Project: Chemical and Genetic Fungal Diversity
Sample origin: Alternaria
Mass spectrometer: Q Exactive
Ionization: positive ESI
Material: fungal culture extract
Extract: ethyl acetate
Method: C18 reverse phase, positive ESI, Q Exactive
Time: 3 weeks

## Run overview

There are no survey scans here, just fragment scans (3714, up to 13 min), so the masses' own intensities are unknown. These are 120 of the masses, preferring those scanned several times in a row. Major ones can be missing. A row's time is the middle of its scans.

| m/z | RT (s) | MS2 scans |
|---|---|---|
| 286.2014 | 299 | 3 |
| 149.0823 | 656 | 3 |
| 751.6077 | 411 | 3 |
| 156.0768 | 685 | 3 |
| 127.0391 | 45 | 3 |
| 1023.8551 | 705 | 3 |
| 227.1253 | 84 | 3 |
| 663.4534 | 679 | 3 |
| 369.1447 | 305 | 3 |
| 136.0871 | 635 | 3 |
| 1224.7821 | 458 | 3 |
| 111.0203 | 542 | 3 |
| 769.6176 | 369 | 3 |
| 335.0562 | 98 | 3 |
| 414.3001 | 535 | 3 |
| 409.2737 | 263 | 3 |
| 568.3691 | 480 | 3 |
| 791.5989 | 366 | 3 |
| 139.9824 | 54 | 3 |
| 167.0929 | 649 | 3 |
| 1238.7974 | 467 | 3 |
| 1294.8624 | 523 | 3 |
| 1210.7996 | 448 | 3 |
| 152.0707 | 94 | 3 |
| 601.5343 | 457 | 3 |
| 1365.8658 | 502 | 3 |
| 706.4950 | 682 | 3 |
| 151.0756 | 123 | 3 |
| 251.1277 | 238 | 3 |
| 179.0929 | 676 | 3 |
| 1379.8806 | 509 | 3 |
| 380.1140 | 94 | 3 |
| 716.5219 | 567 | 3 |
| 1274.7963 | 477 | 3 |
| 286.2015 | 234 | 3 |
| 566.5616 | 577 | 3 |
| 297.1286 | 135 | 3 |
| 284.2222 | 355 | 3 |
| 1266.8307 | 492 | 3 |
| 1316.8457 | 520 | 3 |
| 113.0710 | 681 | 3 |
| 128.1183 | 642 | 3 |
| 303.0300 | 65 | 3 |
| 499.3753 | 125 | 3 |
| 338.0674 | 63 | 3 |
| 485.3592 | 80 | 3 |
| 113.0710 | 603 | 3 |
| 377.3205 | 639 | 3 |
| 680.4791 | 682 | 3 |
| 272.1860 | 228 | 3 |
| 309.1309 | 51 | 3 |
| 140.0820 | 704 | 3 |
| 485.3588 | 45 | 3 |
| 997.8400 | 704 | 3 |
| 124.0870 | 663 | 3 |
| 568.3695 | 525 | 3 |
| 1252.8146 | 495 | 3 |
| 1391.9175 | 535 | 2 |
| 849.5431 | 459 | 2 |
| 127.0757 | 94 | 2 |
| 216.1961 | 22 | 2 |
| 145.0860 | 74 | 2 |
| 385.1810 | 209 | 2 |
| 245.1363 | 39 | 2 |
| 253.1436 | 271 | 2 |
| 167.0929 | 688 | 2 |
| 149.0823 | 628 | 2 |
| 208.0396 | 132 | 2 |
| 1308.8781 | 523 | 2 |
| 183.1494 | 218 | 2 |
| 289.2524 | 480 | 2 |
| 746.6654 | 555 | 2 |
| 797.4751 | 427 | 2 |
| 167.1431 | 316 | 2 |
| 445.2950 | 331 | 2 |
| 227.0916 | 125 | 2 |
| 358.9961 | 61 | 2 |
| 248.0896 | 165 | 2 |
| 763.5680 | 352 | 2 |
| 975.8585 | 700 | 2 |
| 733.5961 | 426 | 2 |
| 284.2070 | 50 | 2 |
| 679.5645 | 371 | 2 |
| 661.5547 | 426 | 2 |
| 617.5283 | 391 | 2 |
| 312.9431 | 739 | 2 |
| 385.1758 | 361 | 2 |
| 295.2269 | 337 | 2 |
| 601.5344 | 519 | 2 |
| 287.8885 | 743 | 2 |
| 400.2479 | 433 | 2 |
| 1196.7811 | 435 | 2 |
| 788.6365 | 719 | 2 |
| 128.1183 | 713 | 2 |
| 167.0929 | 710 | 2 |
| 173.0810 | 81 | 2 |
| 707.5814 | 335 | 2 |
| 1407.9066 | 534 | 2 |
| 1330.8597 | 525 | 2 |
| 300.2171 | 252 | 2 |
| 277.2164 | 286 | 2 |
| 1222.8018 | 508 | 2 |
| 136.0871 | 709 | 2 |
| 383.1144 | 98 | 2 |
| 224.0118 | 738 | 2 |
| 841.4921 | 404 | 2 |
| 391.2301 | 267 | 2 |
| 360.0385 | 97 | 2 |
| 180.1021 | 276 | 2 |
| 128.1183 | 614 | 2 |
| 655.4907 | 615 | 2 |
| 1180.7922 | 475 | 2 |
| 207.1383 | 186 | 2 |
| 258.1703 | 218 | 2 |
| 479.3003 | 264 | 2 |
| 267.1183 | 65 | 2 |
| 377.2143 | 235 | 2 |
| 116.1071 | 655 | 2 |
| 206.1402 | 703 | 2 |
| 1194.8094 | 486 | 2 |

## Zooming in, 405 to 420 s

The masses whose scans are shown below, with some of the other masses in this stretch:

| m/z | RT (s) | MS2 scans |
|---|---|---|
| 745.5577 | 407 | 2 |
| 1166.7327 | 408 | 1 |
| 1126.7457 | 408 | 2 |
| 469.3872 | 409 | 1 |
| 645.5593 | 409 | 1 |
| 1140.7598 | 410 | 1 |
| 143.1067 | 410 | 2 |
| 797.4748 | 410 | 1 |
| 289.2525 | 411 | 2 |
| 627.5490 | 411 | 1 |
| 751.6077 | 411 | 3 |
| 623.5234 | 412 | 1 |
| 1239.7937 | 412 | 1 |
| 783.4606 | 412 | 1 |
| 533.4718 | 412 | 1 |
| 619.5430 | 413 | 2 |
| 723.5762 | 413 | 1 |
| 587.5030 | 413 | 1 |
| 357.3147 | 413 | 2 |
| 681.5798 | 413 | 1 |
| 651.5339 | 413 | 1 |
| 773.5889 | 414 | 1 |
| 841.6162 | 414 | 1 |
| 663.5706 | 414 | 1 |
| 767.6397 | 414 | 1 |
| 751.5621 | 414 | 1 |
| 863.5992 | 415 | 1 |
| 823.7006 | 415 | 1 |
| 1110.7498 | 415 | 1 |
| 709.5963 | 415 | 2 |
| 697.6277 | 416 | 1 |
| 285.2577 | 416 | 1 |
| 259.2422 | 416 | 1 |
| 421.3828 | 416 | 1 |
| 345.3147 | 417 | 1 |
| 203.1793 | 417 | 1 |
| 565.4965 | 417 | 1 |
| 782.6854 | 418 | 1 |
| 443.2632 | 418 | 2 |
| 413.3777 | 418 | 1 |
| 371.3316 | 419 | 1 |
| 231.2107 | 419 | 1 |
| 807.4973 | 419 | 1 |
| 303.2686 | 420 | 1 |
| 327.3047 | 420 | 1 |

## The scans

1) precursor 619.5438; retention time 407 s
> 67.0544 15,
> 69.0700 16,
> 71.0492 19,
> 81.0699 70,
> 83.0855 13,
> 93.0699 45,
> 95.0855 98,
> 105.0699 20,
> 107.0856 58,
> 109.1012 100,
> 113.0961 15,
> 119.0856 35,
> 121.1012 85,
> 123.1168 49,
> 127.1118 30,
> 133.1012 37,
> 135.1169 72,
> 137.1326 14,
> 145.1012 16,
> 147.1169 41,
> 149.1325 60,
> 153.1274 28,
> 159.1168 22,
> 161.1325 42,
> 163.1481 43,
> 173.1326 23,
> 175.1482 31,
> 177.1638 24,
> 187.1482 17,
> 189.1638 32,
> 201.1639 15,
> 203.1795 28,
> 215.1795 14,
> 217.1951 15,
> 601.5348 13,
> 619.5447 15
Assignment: The ion is best explained as C43H71O2+.
Annotated peaks: 67.0544 C5H7+; 69.0700 C5H9+; 71.0492 C4H7O+; 81.0699 C6H9+; 83.0855 C6H11+; 93.0699 C7H9+; 95.0855 C7H11+; 105.0699 C8H9+; 107.0856 C8H11+; 109.1012 C8H13+; 113.0961 C7H13O+; 119.0856 C9H11+; 127.1118 C8H15O+; 137.1326 C10H17+; 145.1012 C11H13+; 149.1325 C11H17+; 153.1274 C10H17O+; 159.1168 C12H15+; 161.1325 C12H17+; 163.1481 C12H19+; 173.1326 C13H17+; 175.1482 C13H19+; 177.1638 C13H21+; 187.1482 C14H19+; 189.1638 C14H21+; 201.1639 C15H21+; 203.1795 C15H23+; 215.1795 C16H23+; 217.1951 C16H25+; 601.5348 C43H69O+ (H2O lost); 619.5447 precursor

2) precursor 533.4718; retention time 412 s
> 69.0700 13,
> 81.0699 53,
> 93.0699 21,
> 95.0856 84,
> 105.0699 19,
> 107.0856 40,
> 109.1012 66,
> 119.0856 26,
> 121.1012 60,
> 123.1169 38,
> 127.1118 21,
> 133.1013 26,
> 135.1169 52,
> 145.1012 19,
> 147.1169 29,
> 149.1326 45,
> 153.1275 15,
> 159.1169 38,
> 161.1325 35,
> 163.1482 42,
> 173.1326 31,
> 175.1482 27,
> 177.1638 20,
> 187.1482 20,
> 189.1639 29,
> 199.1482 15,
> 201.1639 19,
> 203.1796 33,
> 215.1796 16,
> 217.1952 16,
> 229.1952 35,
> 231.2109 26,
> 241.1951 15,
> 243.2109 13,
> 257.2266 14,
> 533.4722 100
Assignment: Level 4: C38H61O+.
Annotated peaks: 69.0700 C5H9+; 81.0699 C6H9+; 93.0699 C7H9+; 95.0856 C7H11+; 105.0699 C8H9+; 107.0856 C8H11+; 109.1012 C8H13+; 119.0856 C9H11+; 127.1118 C8H15O+; 145.1012 C11H13+; 149.1326 C11H17+; 153.1275 C10H17O+; 159.1169 C12H15+; 161.1325 C12H17+; 163.1482 C12H19+; 173.1326 C13H17+; 175.1482 C13H19+; 177.1638 C13H21+; 187.1482 C14H19+; 189.1639 C14H21+; 199.1482 C15H19+; 201.1639 C15H21+; 203.1796 C15H23+; 215.1796 C16H23+; 217.1952 C16H25+; 229.1952 C17H25+; 231.2109 C17H27+; 241.1951 C18H25+; 243.2109 C18H27+; 257.2266 C19H29+; 533.4722 precursor

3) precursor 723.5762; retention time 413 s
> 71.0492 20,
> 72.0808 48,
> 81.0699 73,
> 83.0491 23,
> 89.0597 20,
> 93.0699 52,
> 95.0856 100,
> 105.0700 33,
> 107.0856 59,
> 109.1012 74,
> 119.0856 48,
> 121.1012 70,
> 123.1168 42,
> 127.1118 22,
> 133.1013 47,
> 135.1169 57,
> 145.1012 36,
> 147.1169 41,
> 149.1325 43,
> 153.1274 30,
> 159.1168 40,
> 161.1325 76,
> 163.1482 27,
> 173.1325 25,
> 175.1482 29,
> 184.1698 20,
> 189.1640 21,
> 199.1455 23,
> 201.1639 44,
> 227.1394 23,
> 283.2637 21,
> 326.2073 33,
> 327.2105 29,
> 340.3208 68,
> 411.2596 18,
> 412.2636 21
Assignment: Low-mass fragments fit 173.1325 C13H17+, 163.1482 C12H19+, 161.1325 C12H17+, 159.1168 C12H15+, 153.1274 C10H17O+, 149.1325 C11H17+, 145.1012 C11H13+, 127.1118 C8H15O+, 119.0856 C9H11+, 109.1012 C8H13+, 107.0856 C8H11+, 105.0700 C8H9+, 95.0856 C7H11+, 93.0699 C7H9+, 89.0597 C4H9O2+, 83.0491 C5H7O+, 81.0699 C6H9+, 72.0808 C4H10N+, 71.0492 C4H7O+. Often a marker: 89.0597 (polyethylene glycol unit); isomers are possible. No confident formula. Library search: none.

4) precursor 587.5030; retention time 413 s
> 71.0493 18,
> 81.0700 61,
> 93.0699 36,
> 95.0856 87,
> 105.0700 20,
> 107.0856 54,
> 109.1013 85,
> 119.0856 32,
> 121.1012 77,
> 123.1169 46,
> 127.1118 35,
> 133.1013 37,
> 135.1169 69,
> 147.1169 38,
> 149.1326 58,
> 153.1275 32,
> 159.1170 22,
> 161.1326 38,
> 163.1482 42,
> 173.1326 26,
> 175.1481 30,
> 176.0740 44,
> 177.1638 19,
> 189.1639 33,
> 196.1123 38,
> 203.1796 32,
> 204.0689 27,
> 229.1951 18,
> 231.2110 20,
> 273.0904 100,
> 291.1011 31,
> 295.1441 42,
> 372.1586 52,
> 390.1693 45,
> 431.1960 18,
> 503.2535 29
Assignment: Best ion formula, uncertain: C38H67O4+. Estimated probability 0.76.
Annotated peaks: 71.0493 C4H7O+; 81.0700 C6H9+; 93.0699 C7H9+; 95.0856 C7H11+; 105.0700 C8H9+; 107.0856 C8H11+; 109.1013 C8H13+; 119.0856 C9H11+; 127.1118 C8H15O+; 149.1326 C11H17+; 153.1275 C10H17O+; 159.1170 C12H15+; 161.1326 C12H17+; 163.1482 C12H19+; 173.1326 C13H17+; 175.1481 C13H19+; 177.1638 C13H21+; 189.1639 C14H21+; 203.1796 C15H23+; 229.1951 C17H25+; 231.2110 C17H27+

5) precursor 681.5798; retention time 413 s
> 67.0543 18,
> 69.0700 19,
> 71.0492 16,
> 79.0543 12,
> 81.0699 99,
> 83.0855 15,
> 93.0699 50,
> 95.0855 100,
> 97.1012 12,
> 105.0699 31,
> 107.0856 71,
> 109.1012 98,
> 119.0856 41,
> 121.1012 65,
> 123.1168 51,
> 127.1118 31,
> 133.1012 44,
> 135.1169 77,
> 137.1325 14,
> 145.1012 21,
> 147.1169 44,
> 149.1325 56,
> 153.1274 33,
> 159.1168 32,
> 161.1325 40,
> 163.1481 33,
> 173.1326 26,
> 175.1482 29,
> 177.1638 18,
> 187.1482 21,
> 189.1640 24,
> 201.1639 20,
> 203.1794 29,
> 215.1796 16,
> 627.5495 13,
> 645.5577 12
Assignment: Best ion formula, uncertain: C45H77O4+. Another ion of the same compound would help confirm this. Estimated probability 0.65.
Annotated peaks: 67.0543 C5H7+; 69.0700 C5H9+; 71.0492 C4H7O+; 79.0543 C6H7+; 81.0699 C6H9+; 83.0855 C6H11+; 93.0699 C7H9+; 95.0855 C7H11+; 97.1012 C7H13+; 105.0699 C8H9+; 107.0856 C8H11+; 109.1012 C8H13+; 119.0856 C9H11+; 127.1118 C8H15O+; 137.1325 C10H17+; 145.1012 C11H13+; 149.1325 C11H17+; 153.1274 C10H17O+; 159.1168 C12H15+; 161.1325 C12H17+; 163.1481 C12H19+; 173.1326 C13H17+; 175.1482 C13H19+; 177.1638 C13H21+; 187.1482 C14H19+; 189.1640 C14H21+; 201.1639 C15H21+; 203.1794 C15H23+; 215.1796 C16H23+; 627.5495 C45H71O+ (3 H2O lost)

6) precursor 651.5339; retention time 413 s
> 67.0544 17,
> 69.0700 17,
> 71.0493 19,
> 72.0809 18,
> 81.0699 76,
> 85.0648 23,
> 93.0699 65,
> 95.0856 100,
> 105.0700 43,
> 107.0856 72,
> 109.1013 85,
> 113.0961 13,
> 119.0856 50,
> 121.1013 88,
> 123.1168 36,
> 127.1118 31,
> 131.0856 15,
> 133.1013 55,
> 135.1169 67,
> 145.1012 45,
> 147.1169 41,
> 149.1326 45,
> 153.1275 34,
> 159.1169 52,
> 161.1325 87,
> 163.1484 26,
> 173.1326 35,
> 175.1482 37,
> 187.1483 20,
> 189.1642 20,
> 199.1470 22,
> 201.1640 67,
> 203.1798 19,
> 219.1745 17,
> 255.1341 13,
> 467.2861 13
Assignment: Low-mass fragments fit 173.1326 C13H17+, 163.1484 C12H19+, 161.1325 C12H17+, 159.1169 C12H15+, 153.1275 C10H17O+, 149.1326 C11H17+, 145.1012 C11H13+, 131.0856 C10H11+, 127.1118 C8H15O+, 119.0856 C9H11+, 113.0961 C7H13O+, 109.1013 C8H13+, 107.0856 C8H11+, 105.0700 C8H9+, 95.0856 C7H11+, 93.0699 C7H9+, 85.0648 C5H9O+, 81.0699 C6H9+, 72.0809 C4H10N+, 71.0493 C4H7O+, 69.0700 C5H9+, 67.0544 C5H7+. Tentative formulas, best first: C35H75N2O6S+ 0.11. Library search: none.

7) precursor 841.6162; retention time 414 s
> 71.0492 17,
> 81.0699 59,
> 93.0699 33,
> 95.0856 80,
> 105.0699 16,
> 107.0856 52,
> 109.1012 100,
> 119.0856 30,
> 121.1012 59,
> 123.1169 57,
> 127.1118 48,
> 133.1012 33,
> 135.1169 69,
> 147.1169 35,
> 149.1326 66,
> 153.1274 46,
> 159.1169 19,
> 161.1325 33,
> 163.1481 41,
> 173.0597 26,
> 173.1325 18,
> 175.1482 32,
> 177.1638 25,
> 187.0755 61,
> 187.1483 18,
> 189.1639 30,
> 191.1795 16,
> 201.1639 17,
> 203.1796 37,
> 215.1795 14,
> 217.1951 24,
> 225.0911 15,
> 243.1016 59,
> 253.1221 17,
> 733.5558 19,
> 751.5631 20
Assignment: Low-mass fragments fit 173.1325 C13H17+, 163.1481 C12H19+, 161.1325 C12H17+, 159.1169 C12H15+, 153.1274 C10H17O+, 149.1326 C11H17+, 127.1118 C8H15O+, 119.0856 C9H11+, 109.1012 C8H13+, 107.0856 C8H11+, 105.0699 C8H9+, 95.0856 C7H11+, 93.0699 C7H9+, 81.0699 C6H9+, 71.0492 C4H7O+. No confident formula. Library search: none.

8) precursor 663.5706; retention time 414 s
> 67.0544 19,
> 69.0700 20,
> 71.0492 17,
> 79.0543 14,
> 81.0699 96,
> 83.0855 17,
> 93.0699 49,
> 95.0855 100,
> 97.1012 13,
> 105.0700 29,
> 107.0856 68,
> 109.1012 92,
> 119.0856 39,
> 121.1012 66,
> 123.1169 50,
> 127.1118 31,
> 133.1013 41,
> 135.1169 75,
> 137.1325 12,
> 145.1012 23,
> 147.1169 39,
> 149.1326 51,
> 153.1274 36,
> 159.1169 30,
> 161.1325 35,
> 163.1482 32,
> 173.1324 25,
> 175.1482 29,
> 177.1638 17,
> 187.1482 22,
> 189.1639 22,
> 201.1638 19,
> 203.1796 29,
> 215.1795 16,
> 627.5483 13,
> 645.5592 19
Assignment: Best ion formula, uncertain: C45H75O3+. Estimated probability 0.59.
Annotated peaks: 67.0544 C5H7+; 69.0700 C5H9+; 71.0492 C4H7O+; 79.0543 C6H7+; 81.0699 C6H9+; 83.0855 C6H11+; 93.0699 C7H9+; 95.0855 C7H11+; 97.1012 C7H13+; 105.0700 C8H9+; 107.0856 C8H11+; 109.1012 C8H13+; 119.0856 C9H11+; 127.1118 C8H15O+; 137.1325 C10H17+; 145.1012 C11H13+; 149.1326 C11H17+; 153.1274 C10H17O+; 159.1169 C12H15+; 161.1325 C12H17+; 163.1482 C12H19+; 173.1324 C13H17+; 175.1482 C13H19+; 177.1638 C13H21+; 187.1482 C14H19+; 189.1639 C14H21+; 201.1638 C15H21+; 203.1796 C15H23+; 215.1795 C16H23+; 627.5483 C45H71O+ (2 H2O lost); 645.5592 C45H73O2+ (H2O lost)

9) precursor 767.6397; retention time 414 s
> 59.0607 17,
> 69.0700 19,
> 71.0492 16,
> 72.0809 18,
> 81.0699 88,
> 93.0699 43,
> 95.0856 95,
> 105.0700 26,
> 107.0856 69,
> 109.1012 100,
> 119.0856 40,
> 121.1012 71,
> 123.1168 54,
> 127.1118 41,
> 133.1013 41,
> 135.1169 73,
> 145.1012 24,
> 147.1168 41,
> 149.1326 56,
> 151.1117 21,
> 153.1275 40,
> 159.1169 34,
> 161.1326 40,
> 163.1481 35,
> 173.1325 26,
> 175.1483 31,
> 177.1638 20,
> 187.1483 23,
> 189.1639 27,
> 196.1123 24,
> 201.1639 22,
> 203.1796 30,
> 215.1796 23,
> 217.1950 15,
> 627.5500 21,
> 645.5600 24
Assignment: Low-mass fragments fit 173.1325 C13H17+, 163.1481 C12H19+, 161.1326 C12H17+, 159.1169 C12H15+, 153.1275 C10H17O+, 151.1117 C10H15O+, 149.1326 C11H17+, 145.1012 C11H13+, 127.1118 C8H15O+, 119.0856 C9H11+, 109.1012 C8H13+, 107.0856 C8H11+, 105.0700 C8H9+, 95.0856 C7H11+, 93.0699 C7H9+, 81.0699 C6H9+, 72.0809 C4H10N+, 71.0492 C4H7O+, 69.0700 C5H9+, 59.0607 C2H7N2+. No confident formula. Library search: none.

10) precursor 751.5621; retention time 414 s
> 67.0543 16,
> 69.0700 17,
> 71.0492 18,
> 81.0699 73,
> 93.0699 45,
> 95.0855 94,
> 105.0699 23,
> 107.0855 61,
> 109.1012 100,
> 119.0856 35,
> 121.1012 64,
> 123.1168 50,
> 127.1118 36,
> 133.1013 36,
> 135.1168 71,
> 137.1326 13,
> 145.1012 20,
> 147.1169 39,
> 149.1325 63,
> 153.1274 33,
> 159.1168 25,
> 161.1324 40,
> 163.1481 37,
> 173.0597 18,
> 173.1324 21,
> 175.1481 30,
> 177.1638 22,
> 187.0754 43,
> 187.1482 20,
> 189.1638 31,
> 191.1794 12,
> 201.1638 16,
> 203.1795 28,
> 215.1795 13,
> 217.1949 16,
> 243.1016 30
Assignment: Low-mass fragments fit 173.1324 C13H17+, 163.1481 C12H19+, 161.1324 C12H17+, 159.1168 C12H15+, 153.1274 C10H17O+, 149.1325 C11H17+, 145.1012 C11H13+, 137.1326 C10H17+, 127.1118 C8H15O+, 119.0856 C9H11+, 109.1012 C8H13+, 107.0855 C8H11+, 105.0699 C8H9+, 95.0855 C7H11+, 93.0699 C7H9+, 81.0699 C6H9+, 71.0492 C4H7O+, 69.0700 C5H9+, 67.0543 C5H7+. Tentative formulas, best first: C44H80O7P+ 0.35; C46H75N2O6+ 0.13. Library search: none.

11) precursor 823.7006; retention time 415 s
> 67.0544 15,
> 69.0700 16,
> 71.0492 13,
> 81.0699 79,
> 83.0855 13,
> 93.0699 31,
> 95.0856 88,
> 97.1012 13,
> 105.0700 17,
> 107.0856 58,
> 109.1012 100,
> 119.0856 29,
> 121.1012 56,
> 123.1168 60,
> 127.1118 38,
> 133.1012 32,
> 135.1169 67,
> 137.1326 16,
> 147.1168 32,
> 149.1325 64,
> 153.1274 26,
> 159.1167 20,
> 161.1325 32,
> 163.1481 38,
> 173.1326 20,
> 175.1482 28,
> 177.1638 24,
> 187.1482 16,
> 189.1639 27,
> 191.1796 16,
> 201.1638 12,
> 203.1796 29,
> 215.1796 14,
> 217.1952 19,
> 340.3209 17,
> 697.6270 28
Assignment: Low-mass fragments fit 173.1326 C13H17+, 163.1481 C12H19+, 161.1325 C12H17+, 159.1167 C12H15+, 153.1274 C10H17O+, 149.1325 C11H17+, 137.1326 C10H17+, 127.1118 C8H15O+, 119.0856 C9H11+, 109.1012 C8H13+, 107.0856 C8H11+, 105.0700 C8H9+, 97.1012 C7H13+, 95.0856 C7H11+, 93.0699 C7H9+, 83.0855 C6H11+, 81.0699 C6H9+, 71.0492 C4H7O+, 69.0700 C5H9+, 67.0544 C5H7+. No confident formula. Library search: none.

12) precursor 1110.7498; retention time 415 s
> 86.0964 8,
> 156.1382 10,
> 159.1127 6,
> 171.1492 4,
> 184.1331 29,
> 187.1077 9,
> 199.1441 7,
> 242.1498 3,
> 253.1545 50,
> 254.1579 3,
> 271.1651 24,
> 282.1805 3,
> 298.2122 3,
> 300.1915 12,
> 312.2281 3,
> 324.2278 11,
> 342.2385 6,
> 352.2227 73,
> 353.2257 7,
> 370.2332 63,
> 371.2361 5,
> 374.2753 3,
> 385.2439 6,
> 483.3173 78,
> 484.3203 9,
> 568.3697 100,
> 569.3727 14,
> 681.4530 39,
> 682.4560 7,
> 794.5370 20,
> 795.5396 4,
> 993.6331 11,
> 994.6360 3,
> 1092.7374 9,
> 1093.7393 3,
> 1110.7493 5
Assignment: Low-mass fragments fit 159.1127 C7H15N2O2+, 156.1382 C9H18NO+, 86.0964 C5H12N+. No confident formula. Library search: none.

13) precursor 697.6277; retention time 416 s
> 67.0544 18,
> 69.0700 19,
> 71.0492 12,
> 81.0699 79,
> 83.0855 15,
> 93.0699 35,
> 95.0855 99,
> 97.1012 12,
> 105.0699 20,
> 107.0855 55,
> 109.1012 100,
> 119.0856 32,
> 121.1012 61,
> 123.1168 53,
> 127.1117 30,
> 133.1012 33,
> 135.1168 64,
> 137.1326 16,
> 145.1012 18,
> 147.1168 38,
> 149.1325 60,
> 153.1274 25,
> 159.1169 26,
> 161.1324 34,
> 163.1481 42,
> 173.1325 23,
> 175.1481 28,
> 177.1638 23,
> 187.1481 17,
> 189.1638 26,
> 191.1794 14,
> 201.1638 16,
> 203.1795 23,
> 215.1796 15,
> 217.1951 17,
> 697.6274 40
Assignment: Best ion formula, uncertain: C50H81O+. Estimated probability 0.69.
Annotated peaks: 67.0544 C5H7+; 69.0700 C5H9+; 71.0492 C4H7O+; 81.0699 C6H9+; 83.0855 C6H11+; 93.0699 C7H9+; 95.0855 C7H11+; 97.1012 C7H13+; 105.0699 C8H9+; 107.0855 C8H11+; 109.1012 C8H13+; 119.0856 C9H11+; 127.1117 C8H15O+; 137.1326 C10H17+; 145.1012 C11H13+; 149.1325 C11H17+; 153.1274 C10H17O+; 159.1169 C12H15+; 161.1324 C12H17+; 163.1481 C12H19+; 173.1325 C13H17+; 175.1481 C13H19+; 177.1638 C13H21+; 187.1481 C14H19+; 189.1638 C14H21+; 191.1794 C14H23+; 201.1638 C15H21+; 203.1795 C15H23+; 215.1796 C16H23+; 217.1951 C16H25+; 697.6274 precursor

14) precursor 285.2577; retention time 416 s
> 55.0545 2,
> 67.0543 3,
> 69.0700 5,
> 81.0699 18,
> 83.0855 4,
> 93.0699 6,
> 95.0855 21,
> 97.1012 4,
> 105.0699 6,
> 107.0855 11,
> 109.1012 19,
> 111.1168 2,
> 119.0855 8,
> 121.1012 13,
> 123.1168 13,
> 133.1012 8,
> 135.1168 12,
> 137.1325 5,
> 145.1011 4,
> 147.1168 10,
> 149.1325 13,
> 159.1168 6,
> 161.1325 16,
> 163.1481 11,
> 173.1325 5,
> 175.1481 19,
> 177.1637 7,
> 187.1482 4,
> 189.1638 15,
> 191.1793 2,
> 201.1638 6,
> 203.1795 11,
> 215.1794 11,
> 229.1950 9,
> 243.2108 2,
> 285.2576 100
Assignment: Ion formula C21H33+; adduct and structure open. Estimated probability 1.00.
Annotated peaks: 55.0545 C4H7+; 67.0543 C5H7+; 69.0700 C5H9+; 81.0699 C6H9+; 83.0855 C6H11+; 93.0699 C7H9+; 95.0855 C7H11+; 97.1012 C7H13+; 105.0699 C8H9+; 107.0855 C8H11+; 109.1012 C8H13+; 111.1168 C8H15+; 119.0855 C9H11+; 137.1325 C10H17+; 145.1011 C11H13+; 149.1325 C11H17+; 159.1168 C12H15+; 161.1325 C12H17+; 163.1481 C12H19+; 173.1325 C13H17+; 175.1481 C13H19+; 177.1637 C13H21+; 187.1482 C14H19+ (C7H14 lost); 189.1638 C14H21+ (C7H12 lost); 191.1793 C14H23+ (C7H10 lost); 201.1638 C15H21+ (C6H12 lost); 203.1795 C15H23+ (C6H10 lost); 215.1794 C16H23+ (C5H10 lost); 229.1950 C17H25+ (C4H8 lost); 243.2108 C18H27+ (C3H6 lost); 285.2576 precursor

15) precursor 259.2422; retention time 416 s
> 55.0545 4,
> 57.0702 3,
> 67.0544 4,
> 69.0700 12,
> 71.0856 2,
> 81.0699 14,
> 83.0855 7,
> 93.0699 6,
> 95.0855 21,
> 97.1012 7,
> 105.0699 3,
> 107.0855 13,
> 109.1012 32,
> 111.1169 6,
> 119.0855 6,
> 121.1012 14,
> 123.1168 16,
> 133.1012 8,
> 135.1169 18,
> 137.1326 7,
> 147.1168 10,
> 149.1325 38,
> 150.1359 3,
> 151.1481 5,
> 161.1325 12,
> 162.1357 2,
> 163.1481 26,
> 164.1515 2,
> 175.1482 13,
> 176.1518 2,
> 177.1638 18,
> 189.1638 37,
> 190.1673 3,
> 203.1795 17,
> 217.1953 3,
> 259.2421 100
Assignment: Ion formula C19H31+; adduct and structure open. Estimated probability 1.00.
Annotated peaks: 55.0545 C4H7+; 57.0702 C4H9+; 67.0544 C5H7+; 69.0700 C5H9+; 71.0856 C5H11+; 81.0699 C6H9+; 83.0855 C6H11+; 93.0699 C7H9+; 95.0855 C7H11+; 97.1012 C7H13+; 105.0699 C8H9+; 107.0855 C8H11+; 109.1012 C8H13+; 111.1169 C8H15+; 119.0855 C9H11+; 137.1326 C10H17+; 149.1325 C11H17+; 151.1481 C11H19+; 161.1325 C12H17+ (C7H14 lost); 163.1481 C12H19+ (C7H12 lost); 175.1482 C13H19+ (C6H12 lost); 177.1638 C13H21+ (C6H10 lost); 189.1638 C14H21+ (C5H10 lost); 203.1795 C15H23+ (C4H8 lost); 217.1953 C16H25+ (C3H6 lost); 259.2421 precursor

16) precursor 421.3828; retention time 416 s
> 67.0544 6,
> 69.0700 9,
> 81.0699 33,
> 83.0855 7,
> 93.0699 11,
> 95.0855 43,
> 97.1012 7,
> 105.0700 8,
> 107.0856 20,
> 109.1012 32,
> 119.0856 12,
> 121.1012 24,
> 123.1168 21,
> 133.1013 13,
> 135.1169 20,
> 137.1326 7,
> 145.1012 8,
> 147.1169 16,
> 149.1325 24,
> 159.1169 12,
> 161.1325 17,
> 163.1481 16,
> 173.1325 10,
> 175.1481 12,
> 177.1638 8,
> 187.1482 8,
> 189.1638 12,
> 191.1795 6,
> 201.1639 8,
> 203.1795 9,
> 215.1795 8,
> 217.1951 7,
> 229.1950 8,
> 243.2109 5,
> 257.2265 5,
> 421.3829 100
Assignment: Ion formula C31H49+; adduct and structure open. Estimated probability 0.91.
Annotated peaks: 67.0544 C5H7+; 69.0700 C5H9+; 81.0699 C6H9+; 83.0855 C6H11+; 93.0699 C7H9+; 95.0855 C7H11+; 97.1012 C7H13+; 105.0700 C8H9+; 107.0856 C8H11+; 109.1012 C8H13+; 119.0856 C9H11+; 137.1326 C10H17+; 145.1012 C11H13+; 149.1325 C11H17+; 159.1169 C12H15+; 161.1325 C12H17+; 163.1481 C12H19+; 173.1325 C13H17+; 175.1481 C13H19+; 177.1638 C13H21+; 187.1482 C14H19+; 189.1638 C14H21+; 191.1795 C14H23+; 201.1639 C15H21+; 203.1795 C15H23+; 215.1795 C16H23+; 217.1951 C16H25+; 229.1950 C17H25+; 243.2109 C18H27+; 257.2265 C19H29+; 421.3829 precursor

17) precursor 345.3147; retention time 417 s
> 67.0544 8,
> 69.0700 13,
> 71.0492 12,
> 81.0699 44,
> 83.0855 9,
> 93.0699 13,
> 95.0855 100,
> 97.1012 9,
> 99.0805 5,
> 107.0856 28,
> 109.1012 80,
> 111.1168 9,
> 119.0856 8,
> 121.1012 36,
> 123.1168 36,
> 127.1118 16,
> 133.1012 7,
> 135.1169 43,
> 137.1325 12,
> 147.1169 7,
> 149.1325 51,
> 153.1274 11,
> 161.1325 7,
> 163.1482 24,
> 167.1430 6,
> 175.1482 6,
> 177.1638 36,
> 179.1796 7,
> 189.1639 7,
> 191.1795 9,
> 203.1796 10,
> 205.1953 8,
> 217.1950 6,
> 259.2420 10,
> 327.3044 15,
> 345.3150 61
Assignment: Ion formula C24H41O+; adduct and structure open. Estimated probability 0.97.
Annotated peaks: 67.0544 C5H7+; 69.0700 C5H9+; 71.0492 C4H7O+; 81.0699 C6H9+; 83.0855 C6H11+; 93.0699 C7H9+; 95.0855 C7H11+; 97.1012 C7H13+; 99.0805 C6H11O+; 107.0856 C8H11+; 109.1012 C8H13+; 111.1168 C8H15+; 119.0856 C9H11+; 127.1118 C8H15O+; 137.1325 C10H17+; 149.1325 C11H17+; 153.1274 C10H17O+; 161.1325 C12H17+; 163.1482 C12H19+; 167.1430 C11H19O+; 175.1482 C13H19+; 177.1638 C13H21+; 179.1796 C13H23+; 189.1639 C14H21+; 191.1795 C14H23+; 203.1796 C15H23+; 205.1953 C15H25+; 217.1950 C16H25+; 259.2420 C19H31+ (C5H10O lost); 327.3044 C24H39+ (H2O lost); 345.3150 precursor

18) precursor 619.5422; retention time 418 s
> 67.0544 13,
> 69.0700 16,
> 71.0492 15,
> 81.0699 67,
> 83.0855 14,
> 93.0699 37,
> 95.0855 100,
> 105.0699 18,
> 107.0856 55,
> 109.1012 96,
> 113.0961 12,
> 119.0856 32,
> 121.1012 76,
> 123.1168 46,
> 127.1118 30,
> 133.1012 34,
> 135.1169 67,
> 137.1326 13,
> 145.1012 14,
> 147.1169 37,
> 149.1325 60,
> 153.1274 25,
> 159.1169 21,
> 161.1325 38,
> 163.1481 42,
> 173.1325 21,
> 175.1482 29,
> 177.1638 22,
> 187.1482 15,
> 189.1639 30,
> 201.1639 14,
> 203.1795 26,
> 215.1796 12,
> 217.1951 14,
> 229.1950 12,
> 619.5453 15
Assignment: Low-mass fragments fit 173.1325 C13H17+, 163.1481 C12H19+, 161.1325 C12H17+, 159.1169 C12H15+, 153.1274 C10H17O+, 149.1325 C11H17+, 145.1012 C11H13+, 137.1326 C10H17+, 127.1118 C8H15O+, 119.0856 C9H11+, 113.0961 C7H13O+, 109.1012 C8H13+, 107.0856 C8H11+, 105.0699 C8H9+, 95.0855 C7H11+, 93.0699 C7H9+, 83.0855 C6H11+, 81.0699 C6H9+, 71.0492 C4H7O+, 69.0700 C5H9+, 67.0544 C5H7+. Tentative formulas, best first: C36H76O5P+ 0.30. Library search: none.

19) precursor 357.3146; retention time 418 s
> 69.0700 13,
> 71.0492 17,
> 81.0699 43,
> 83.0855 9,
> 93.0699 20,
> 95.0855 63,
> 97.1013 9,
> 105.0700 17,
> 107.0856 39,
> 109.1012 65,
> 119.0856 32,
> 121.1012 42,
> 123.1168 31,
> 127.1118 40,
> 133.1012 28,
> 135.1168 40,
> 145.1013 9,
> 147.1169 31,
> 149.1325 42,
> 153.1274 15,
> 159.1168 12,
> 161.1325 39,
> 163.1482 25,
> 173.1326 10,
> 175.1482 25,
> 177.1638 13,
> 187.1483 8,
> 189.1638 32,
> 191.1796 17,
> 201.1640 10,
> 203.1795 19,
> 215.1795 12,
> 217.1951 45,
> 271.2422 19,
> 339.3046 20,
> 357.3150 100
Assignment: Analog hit: 24(S)-hydroxycholesterol | CC(C)C(O)CCC(C)C1CCC2C3CC=C4CC(O)CCC4(C)C3CCC12C | [M+H-H2O]+ | delta -28.0313 | -C2H4. That gives C25H41O+.
Annotated peaks: 69.0700 C5H9+; 71.0492 C4H7O+; 81.0699 C6H9+; 83.0855 C6H11+; 93.0699 C7H9+; 95.0855 C7H11+; 97.1013 C7H13+; 105.0700 C8H9+; 107.0856 C8H11+; 109.1012 C8H13+; 119.0856 C9H11+; 127.1118 C8H15O+; 145.1013 C11H13+; 149.1325 C11H17+; 159.1168 C12H15+; 161.1325 C12H17+; 163.1482 C12H19+; 173.1326 C13H17+; 175.1482 C13H19+; 177.1638 C13H21+; 187.1483 C14H19+; 189.1638 C14H21+; 191.1796 C14H23+; 201.1640 C15H21+; 203.1795 C15H23+; 215.1795 C16H23+; 217.1951 C16H25+; 271.2422 C20H31+ (C5H10O lost); 339.3046 C25H39+ (H2O lost); 357.3150 precursor

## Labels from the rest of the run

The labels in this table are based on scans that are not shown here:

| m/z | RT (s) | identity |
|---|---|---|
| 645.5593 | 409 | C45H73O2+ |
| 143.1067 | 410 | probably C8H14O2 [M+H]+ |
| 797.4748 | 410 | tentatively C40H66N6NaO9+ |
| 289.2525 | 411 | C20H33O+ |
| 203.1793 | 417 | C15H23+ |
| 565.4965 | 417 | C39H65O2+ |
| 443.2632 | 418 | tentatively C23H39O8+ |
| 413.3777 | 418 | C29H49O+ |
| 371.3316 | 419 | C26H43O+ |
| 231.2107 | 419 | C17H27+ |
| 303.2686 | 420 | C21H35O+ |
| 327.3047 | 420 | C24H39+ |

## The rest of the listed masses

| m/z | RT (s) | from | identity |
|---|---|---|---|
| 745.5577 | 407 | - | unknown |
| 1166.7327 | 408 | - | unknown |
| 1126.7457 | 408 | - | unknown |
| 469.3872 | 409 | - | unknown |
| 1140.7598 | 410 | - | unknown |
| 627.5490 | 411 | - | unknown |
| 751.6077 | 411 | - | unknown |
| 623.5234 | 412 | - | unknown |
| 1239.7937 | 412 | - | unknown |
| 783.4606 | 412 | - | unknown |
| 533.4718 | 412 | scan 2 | C38H61O+ |
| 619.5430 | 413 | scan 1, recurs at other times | C43H71O2+ (perhaps background, or a peak's tail) |
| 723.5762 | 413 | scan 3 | unknown |
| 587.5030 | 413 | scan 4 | tentatively C38H67O4+ |
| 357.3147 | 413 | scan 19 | C25H41O+ |
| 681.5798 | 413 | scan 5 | tentatively C45H77O4+ |
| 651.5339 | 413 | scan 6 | unknown |
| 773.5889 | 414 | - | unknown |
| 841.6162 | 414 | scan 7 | unknown |
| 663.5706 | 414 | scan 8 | tentatively C45H75O3+ |
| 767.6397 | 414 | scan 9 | unknown |
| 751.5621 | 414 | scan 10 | unknown |
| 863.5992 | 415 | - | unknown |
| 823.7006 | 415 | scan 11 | unknown |
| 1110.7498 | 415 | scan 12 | unknown |
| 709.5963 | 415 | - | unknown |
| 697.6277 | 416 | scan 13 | tentatively C50H81O+ |
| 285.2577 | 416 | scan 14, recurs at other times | C21H33+ (perhaps background, or a peak's tail) |
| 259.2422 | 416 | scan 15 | C19H31+ |
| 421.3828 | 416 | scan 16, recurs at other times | C31H49+ (perhaps background, or a peak's tail) |
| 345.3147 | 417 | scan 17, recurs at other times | C24H41O+ (perhaps background, or a peak's tail) |
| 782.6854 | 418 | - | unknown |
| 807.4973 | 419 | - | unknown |